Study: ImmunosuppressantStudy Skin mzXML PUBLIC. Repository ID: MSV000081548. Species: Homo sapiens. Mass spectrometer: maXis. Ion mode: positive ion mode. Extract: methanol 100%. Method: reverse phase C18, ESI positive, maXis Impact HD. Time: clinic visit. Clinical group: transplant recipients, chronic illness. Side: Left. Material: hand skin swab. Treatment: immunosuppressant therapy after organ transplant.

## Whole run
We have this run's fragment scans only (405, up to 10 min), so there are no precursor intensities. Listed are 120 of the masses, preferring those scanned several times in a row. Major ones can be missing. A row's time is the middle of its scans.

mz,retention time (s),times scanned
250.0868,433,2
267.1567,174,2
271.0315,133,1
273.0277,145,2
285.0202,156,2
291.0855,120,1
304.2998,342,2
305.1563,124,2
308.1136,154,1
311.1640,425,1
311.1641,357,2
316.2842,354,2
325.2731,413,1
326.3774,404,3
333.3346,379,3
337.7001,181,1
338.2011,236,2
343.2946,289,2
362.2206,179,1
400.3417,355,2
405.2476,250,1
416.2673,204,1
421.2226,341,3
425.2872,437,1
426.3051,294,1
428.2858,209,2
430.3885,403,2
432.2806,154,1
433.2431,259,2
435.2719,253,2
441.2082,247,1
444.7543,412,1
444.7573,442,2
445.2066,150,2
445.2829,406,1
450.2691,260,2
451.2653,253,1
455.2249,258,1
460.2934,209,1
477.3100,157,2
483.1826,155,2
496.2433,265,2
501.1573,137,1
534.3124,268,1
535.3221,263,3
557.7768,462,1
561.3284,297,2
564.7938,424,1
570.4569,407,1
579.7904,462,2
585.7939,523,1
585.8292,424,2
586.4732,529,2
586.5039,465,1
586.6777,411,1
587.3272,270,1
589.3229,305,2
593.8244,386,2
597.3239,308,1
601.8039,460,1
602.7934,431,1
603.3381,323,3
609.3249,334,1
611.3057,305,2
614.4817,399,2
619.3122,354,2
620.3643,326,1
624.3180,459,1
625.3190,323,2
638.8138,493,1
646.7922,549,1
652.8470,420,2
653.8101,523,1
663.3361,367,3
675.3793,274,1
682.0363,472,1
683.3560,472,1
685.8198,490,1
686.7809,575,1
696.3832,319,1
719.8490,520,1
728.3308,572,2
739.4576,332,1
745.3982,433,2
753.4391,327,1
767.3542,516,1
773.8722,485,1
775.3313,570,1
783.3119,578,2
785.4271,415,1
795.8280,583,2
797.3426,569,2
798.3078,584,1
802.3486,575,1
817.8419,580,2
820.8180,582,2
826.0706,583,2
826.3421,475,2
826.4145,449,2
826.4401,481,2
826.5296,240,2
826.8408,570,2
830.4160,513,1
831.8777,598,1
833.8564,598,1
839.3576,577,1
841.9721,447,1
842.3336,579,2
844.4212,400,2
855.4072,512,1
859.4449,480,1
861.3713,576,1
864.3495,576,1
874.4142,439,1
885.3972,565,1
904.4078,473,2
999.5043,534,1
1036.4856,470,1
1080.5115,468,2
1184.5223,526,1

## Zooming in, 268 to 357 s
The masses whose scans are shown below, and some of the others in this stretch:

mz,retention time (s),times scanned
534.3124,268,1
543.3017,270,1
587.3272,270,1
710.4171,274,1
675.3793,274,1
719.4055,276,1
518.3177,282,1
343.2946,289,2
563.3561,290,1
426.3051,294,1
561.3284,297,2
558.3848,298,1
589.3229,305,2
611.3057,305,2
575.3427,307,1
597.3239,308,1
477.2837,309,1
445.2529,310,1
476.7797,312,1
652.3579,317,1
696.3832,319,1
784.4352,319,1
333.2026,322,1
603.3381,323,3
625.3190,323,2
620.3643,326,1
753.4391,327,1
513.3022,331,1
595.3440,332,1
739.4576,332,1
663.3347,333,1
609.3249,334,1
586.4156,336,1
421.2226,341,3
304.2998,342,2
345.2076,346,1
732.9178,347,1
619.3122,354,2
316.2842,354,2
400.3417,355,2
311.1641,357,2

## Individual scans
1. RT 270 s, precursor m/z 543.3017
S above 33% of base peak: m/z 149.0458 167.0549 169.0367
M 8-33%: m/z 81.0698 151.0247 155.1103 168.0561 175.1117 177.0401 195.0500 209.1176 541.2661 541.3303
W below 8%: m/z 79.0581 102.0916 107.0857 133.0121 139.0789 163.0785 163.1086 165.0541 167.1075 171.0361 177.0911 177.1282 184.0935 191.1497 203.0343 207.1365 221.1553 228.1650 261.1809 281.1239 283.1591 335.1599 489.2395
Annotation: Fragments with one fitting formula: 167.1075 C10H15O2+, 107.0857 C8H11+, 81.0698 C6H9+.

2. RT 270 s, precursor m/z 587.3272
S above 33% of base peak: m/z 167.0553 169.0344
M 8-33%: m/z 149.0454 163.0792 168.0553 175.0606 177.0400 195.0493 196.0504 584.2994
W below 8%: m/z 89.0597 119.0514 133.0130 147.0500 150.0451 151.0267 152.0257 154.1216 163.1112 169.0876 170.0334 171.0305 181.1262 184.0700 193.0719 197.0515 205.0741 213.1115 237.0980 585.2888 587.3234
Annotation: Reads as siloxane background ion.

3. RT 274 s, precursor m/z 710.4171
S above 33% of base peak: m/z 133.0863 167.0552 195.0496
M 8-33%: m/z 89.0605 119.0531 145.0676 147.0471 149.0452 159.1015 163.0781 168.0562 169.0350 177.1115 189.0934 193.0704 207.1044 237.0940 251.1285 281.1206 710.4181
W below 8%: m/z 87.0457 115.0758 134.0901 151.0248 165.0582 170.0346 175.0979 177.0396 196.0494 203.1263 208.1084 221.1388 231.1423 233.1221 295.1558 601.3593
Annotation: Fragments with one fitting formula: 115.0758 C6H11O2+, 89.0605 C4H9O2+.

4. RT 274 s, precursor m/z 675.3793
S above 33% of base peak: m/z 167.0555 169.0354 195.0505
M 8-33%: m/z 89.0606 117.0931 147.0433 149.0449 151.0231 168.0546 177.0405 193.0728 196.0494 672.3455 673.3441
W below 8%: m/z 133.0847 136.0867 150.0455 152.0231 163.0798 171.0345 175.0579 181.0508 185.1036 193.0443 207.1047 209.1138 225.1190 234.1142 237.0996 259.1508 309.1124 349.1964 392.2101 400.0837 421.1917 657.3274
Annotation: Fragments with one fitting formula: 136.0867 C7H10N3+, 89.0606 C4H9O2+.

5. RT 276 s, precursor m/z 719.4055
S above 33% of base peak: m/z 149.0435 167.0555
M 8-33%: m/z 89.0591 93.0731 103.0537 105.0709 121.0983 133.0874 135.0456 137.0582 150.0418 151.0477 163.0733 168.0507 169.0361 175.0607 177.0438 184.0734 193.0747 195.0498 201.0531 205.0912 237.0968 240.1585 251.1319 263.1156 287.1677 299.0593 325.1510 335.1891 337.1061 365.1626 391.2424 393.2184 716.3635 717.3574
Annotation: Fragments with one fitting formula: 105.0709 C8H9+, 103.0537 C8H7+, 89.0591 C4H9O2+.

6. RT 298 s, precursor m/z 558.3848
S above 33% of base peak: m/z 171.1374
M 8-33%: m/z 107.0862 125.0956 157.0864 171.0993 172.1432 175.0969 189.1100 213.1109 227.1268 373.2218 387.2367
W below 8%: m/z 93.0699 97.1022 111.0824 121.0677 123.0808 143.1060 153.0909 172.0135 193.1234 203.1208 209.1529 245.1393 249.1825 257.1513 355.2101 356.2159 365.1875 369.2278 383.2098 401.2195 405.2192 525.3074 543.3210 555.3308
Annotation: C26H56NO11+; most likely C26H52O11 as [M+NH4]+. No structure assigned.
Peak assignments:
- 93.0699 = C7H9+
- 97.1022 = C7H13+
- 107.0862 = C8H11+
- 123.0808 = C8H11O+
- 125.0956 = C8H13O+
- 143.1060 = C8H15O2+
- 153.0909 = C9H13O2+
- 157.0864 = C8H13O3+
- 171.1374 = C10H19O2+
- 175.0969 = C8H15O4+
- 193.1234 = C12H17O2+
- 209.1529 = C13H21O2+
- 213.1109 = C11H17O4+
- 227.1268 = C12H19O4+
- 245.1393 = C12H21O5+
Ranked candidates for C26H52O11 [M+NH4]+:
- CCCCCCCC(=O)OCCOCCOCCOCCOCCOCCOCCOCCOCCO (0.41)
- CCCCC(CC)C(=O)OCCOCCOCCOCCOCCOCCOCCOCCOCCO (0.18)
- none of these (0.41)

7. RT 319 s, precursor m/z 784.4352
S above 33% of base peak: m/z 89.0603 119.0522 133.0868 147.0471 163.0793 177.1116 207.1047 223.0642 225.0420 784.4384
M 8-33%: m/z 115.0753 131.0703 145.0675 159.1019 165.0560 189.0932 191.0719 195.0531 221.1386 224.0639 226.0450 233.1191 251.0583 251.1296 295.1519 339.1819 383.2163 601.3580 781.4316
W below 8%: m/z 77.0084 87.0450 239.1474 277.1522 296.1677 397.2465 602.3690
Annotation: Fragments with one fitting formula: 159.1019 C8H15O3+, 89.0603 C4H9O2+, 87.0450 C4H7O2+.

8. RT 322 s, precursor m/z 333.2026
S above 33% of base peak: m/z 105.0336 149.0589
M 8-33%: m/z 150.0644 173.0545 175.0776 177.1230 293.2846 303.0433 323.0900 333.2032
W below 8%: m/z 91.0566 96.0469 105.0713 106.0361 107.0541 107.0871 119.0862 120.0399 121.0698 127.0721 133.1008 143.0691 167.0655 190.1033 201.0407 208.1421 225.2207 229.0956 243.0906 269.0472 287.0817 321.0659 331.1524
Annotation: Fragments with one fitting formula: 119.0862 C9H11+.

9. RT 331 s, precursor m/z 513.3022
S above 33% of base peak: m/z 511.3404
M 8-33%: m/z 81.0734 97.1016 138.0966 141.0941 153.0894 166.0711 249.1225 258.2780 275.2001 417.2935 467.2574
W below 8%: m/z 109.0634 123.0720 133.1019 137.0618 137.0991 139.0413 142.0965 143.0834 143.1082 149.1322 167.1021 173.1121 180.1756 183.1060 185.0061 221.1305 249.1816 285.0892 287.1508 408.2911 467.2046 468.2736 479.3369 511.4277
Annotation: Fragments with one fitting formula: 149.1322 C11H17+, 97.1016 C7H13+.

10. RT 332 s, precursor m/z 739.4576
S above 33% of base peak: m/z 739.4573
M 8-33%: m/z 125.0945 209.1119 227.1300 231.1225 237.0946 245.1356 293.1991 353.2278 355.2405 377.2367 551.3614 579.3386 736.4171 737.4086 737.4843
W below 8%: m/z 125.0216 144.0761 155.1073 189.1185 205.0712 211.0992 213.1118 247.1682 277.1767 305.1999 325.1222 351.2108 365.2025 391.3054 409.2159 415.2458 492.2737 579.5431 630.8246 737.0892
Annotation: Fragments with one fitting formula: 155.1073 C9H15O2+, 144.0761 C5H10N3O2+.

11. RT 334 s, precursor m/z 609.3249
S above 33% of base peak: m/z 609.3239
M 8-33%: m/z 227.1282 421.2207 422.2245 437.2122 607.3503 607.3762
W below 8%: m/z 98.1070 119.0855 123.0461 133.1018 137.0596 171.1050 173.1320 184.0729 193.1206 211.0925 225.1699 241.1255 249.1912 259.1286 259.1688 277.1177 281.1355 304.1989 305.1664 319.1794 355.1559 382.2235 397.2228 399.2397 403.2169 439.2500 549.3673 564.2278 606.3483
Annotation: Fragments with one fitting formula: 173.1320 C13H17+, 119.0855 C9H11+.

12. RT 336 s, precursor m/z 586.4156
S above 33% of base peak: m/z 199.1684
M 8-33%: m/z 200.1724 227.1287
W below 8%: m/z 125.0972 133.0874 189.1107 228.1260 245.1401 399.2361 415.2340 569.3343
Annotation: Likely CCCCCCCCCC(=O)OCCOCCOCCOCCOCCOCCOCCOCCOCCO (C28H56O11, [M+NH4]+).
Peak assignments:
- 125.0972 = C8H13O+
- 199.1684 = C12H23O2+ from *CCOC(=O)CCCCCCCCC
- 227.1287 = C12H19O4+
Ranked candidates for C28H56O11 [M+NH4]+:
- CCCCCCCCCC(=O)OCCOCCOCCOCCOCCOCCOCCOCCOCCO (0.72)
- none of these (0.28)

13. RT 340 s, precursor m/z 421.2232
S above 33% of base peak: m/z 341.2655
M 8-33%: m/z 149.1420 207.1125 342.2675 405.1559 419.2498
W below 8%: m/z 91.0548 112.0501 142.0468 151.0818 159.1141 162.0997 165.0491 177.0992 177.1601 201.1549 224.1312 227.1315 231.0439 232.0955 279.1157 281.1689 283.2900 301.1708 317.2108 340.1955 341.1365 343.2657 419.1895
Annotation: C18H38NaO7S+; most likely C18H38O7S as [M+Na]+. No structure assigned. Class: Organic sulfuric acids and derivatives. A better scan would help confirm this.
Peak assignments:
- 91.0548 = C7H7+
- 341.2655 = C18H38NaO4+ (SO3 lost)
Ranked candidates for C18H38O7S [M+Na]+:
- 2-[2-(2-dodecoxyethoxy)ethoxy]ethyl hydrogen sulfate, CCCCCCCCCCCCOCCOCCOCCOS(=O)(=O)O (0.45)
- none of these (0.55)

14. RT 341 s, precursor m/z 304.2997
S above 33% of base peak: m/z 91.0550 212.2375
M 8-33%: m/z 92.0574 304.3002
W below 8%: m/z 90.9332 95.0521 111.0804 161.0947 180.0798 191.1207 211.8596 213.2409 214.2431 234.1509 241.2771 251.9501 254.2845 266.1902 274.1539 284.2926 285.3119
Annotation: Likely Benzododecinium, CCCCCCCCCCCC[N+](C)(C)Cc1ccccc1 or a close isomer (C21H38N, [M]+). A better scan would help confirm this.
Peak assignments:
- 91.0550 = C7H7+
- 212.2375 = C14H30N+ (C7H8 lost)
- 304.3002 = C21H38N+ (precursor)

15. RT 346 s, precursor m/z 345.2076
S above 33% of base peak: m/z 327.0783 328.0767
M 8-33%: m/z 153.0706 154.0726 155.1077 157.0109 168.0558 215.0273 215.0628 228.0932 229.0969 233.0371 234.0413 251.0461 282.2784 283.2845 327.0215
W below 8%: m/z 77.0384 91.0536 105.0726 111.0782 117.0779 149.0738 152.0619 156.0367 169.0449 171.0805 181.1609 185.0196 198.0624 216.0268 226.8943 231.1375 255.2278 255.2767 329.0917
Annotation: Fragments with one fitting formula: 155.1077 C9H15O2+, 91.0536 C7H7+, 77.0384 C6H5+.

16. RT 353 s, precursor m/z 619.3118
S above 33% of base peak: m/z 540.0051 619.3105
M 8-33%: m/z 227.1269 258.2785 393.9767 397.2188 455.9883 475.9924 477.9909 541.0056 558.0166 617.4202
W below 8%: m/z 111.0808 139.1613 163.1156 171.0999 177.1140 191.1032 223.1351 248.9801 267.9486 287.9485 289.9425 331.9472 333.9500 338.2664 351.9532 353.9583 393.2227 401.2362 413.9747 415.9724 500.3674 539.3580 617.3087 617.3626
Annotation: Losses from the precursor: SO3 to 539.3580. Fragments with one fitting formula: 111.0808 C7H11O+.

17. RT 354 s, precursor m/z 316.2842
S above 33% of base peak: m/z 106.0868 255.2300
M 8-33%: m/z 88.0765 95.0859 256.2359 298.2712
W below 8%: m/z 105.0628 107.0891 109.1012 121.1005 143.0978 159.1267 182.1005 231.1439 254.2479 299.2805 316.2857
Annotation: [M+H]+ of C18H37NO3; a weak lead is N,N-bis(2-hydroxyethyl)tetradecanamide, CCCCCCCCCCCCCC(=O)N(CCO)CCO or something close to it. A better scan would help confirm this.
Peak assignments:
- 88.0765 = C4H10NO+
- 95.0859 = C7H11+
- 106.0868 = C4H12NO2+
- 109.1012 = C8H13+
- 254.2479 = C16H32NO+ (C2H6O2 lost)
- 316.2857 = C18H38NO3+ (precursor)

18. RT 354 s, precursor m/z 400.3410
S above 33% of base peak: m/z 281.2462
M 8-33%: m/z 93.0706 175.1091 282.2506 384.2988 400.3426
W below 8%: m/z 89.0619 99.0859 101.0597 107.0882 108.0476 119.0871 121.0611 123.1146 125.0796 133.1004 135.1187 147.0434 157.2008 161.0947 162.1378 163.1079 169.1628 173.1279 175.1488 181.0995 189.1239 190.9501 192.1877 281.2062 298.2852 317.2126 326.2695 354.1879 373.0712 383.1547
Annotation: Composition C23H46NO4+; not identified further.
Peak assignments:
- 93.0706 = C7H9+
- 101.0597 = C5H9O2+
- 175.1488 = C13H19+
- 281.2462 = C18H33O2+
- 326.2695 = C19H36NO3+ (C4H10O lost)
- 400.3426 = C23H46NO4+ (precursor)
Ranked candidates for C23H46NO4 [M]+:
- 2-[(3S)-3-acetyloxyhexadecanoyl]oxyethyl-trimethylazanium, CCCCCCCCCCCCCC(CC(=O)OCC[N+](C)(C)C)OC(C)=O (0.34)
- none of these (0.66)

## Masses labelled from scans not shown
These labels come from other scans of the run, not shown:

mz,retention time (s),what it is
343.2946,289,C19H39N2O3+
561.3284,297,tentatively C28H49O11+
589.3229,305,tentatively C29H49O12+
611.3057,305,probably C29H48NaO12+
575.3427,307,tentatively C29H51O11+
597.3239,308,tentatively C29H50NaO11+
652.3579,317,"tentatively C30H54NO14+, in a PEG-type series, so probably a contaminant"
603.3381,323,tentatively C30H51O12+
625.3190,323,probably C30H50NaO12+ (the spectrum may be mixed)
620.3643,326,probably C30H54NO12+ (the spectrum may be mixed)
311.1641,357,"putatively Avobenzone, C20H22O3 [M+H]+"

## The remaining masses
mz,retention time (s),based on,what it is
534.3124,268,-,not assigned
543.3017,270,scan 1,not assigned
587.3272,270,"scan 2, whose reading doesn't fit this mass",not assigned
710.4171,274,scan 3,not assigned
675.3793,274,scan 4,not assigned
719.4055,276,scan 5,not assigned
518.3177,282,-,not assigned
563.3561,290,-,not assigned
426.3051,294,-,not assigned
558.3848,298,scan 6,probably C26H52O11 [M+NH4]+
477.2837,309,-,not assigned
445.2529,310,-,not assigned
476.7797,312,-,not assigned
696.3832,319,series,"probably an ethoxylated polymer, in a series 44.026 Da apart in neutral mass"
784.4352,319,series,"probably an ethoxylated polymer, in a series 44.026 Da apart in neutral mass"
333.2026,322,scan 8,not assigned
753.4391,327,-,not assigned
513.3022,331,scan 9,not assigned
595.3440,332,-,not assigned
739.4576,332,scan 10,not assigned
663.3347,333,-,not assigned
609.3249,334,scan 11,not assigned
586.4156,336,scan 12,"likely CCCCCCCCCC(=O)OCCOCCOCCOCCOCCOCCOCCOCCOCCO, C28H56O11 [M+NH4]+, usually a lab contaminant"
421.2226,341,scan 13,probably C18H38O7S [M+Na]+
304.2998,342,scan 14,"likely Benzododecinium or an isomer, C21H38N [M]+, usually a lab contaminant"
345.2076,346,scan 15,not assigned
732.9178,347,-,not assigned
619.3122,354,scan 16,not assigned
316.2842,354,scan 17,"tentatively N,N-bis(2-hydroxyethyl)tetradecanamide or an isomer, C18H37NO3 [M+H]+, usually a lab contaminant"
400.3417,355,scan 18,C23H46NO4+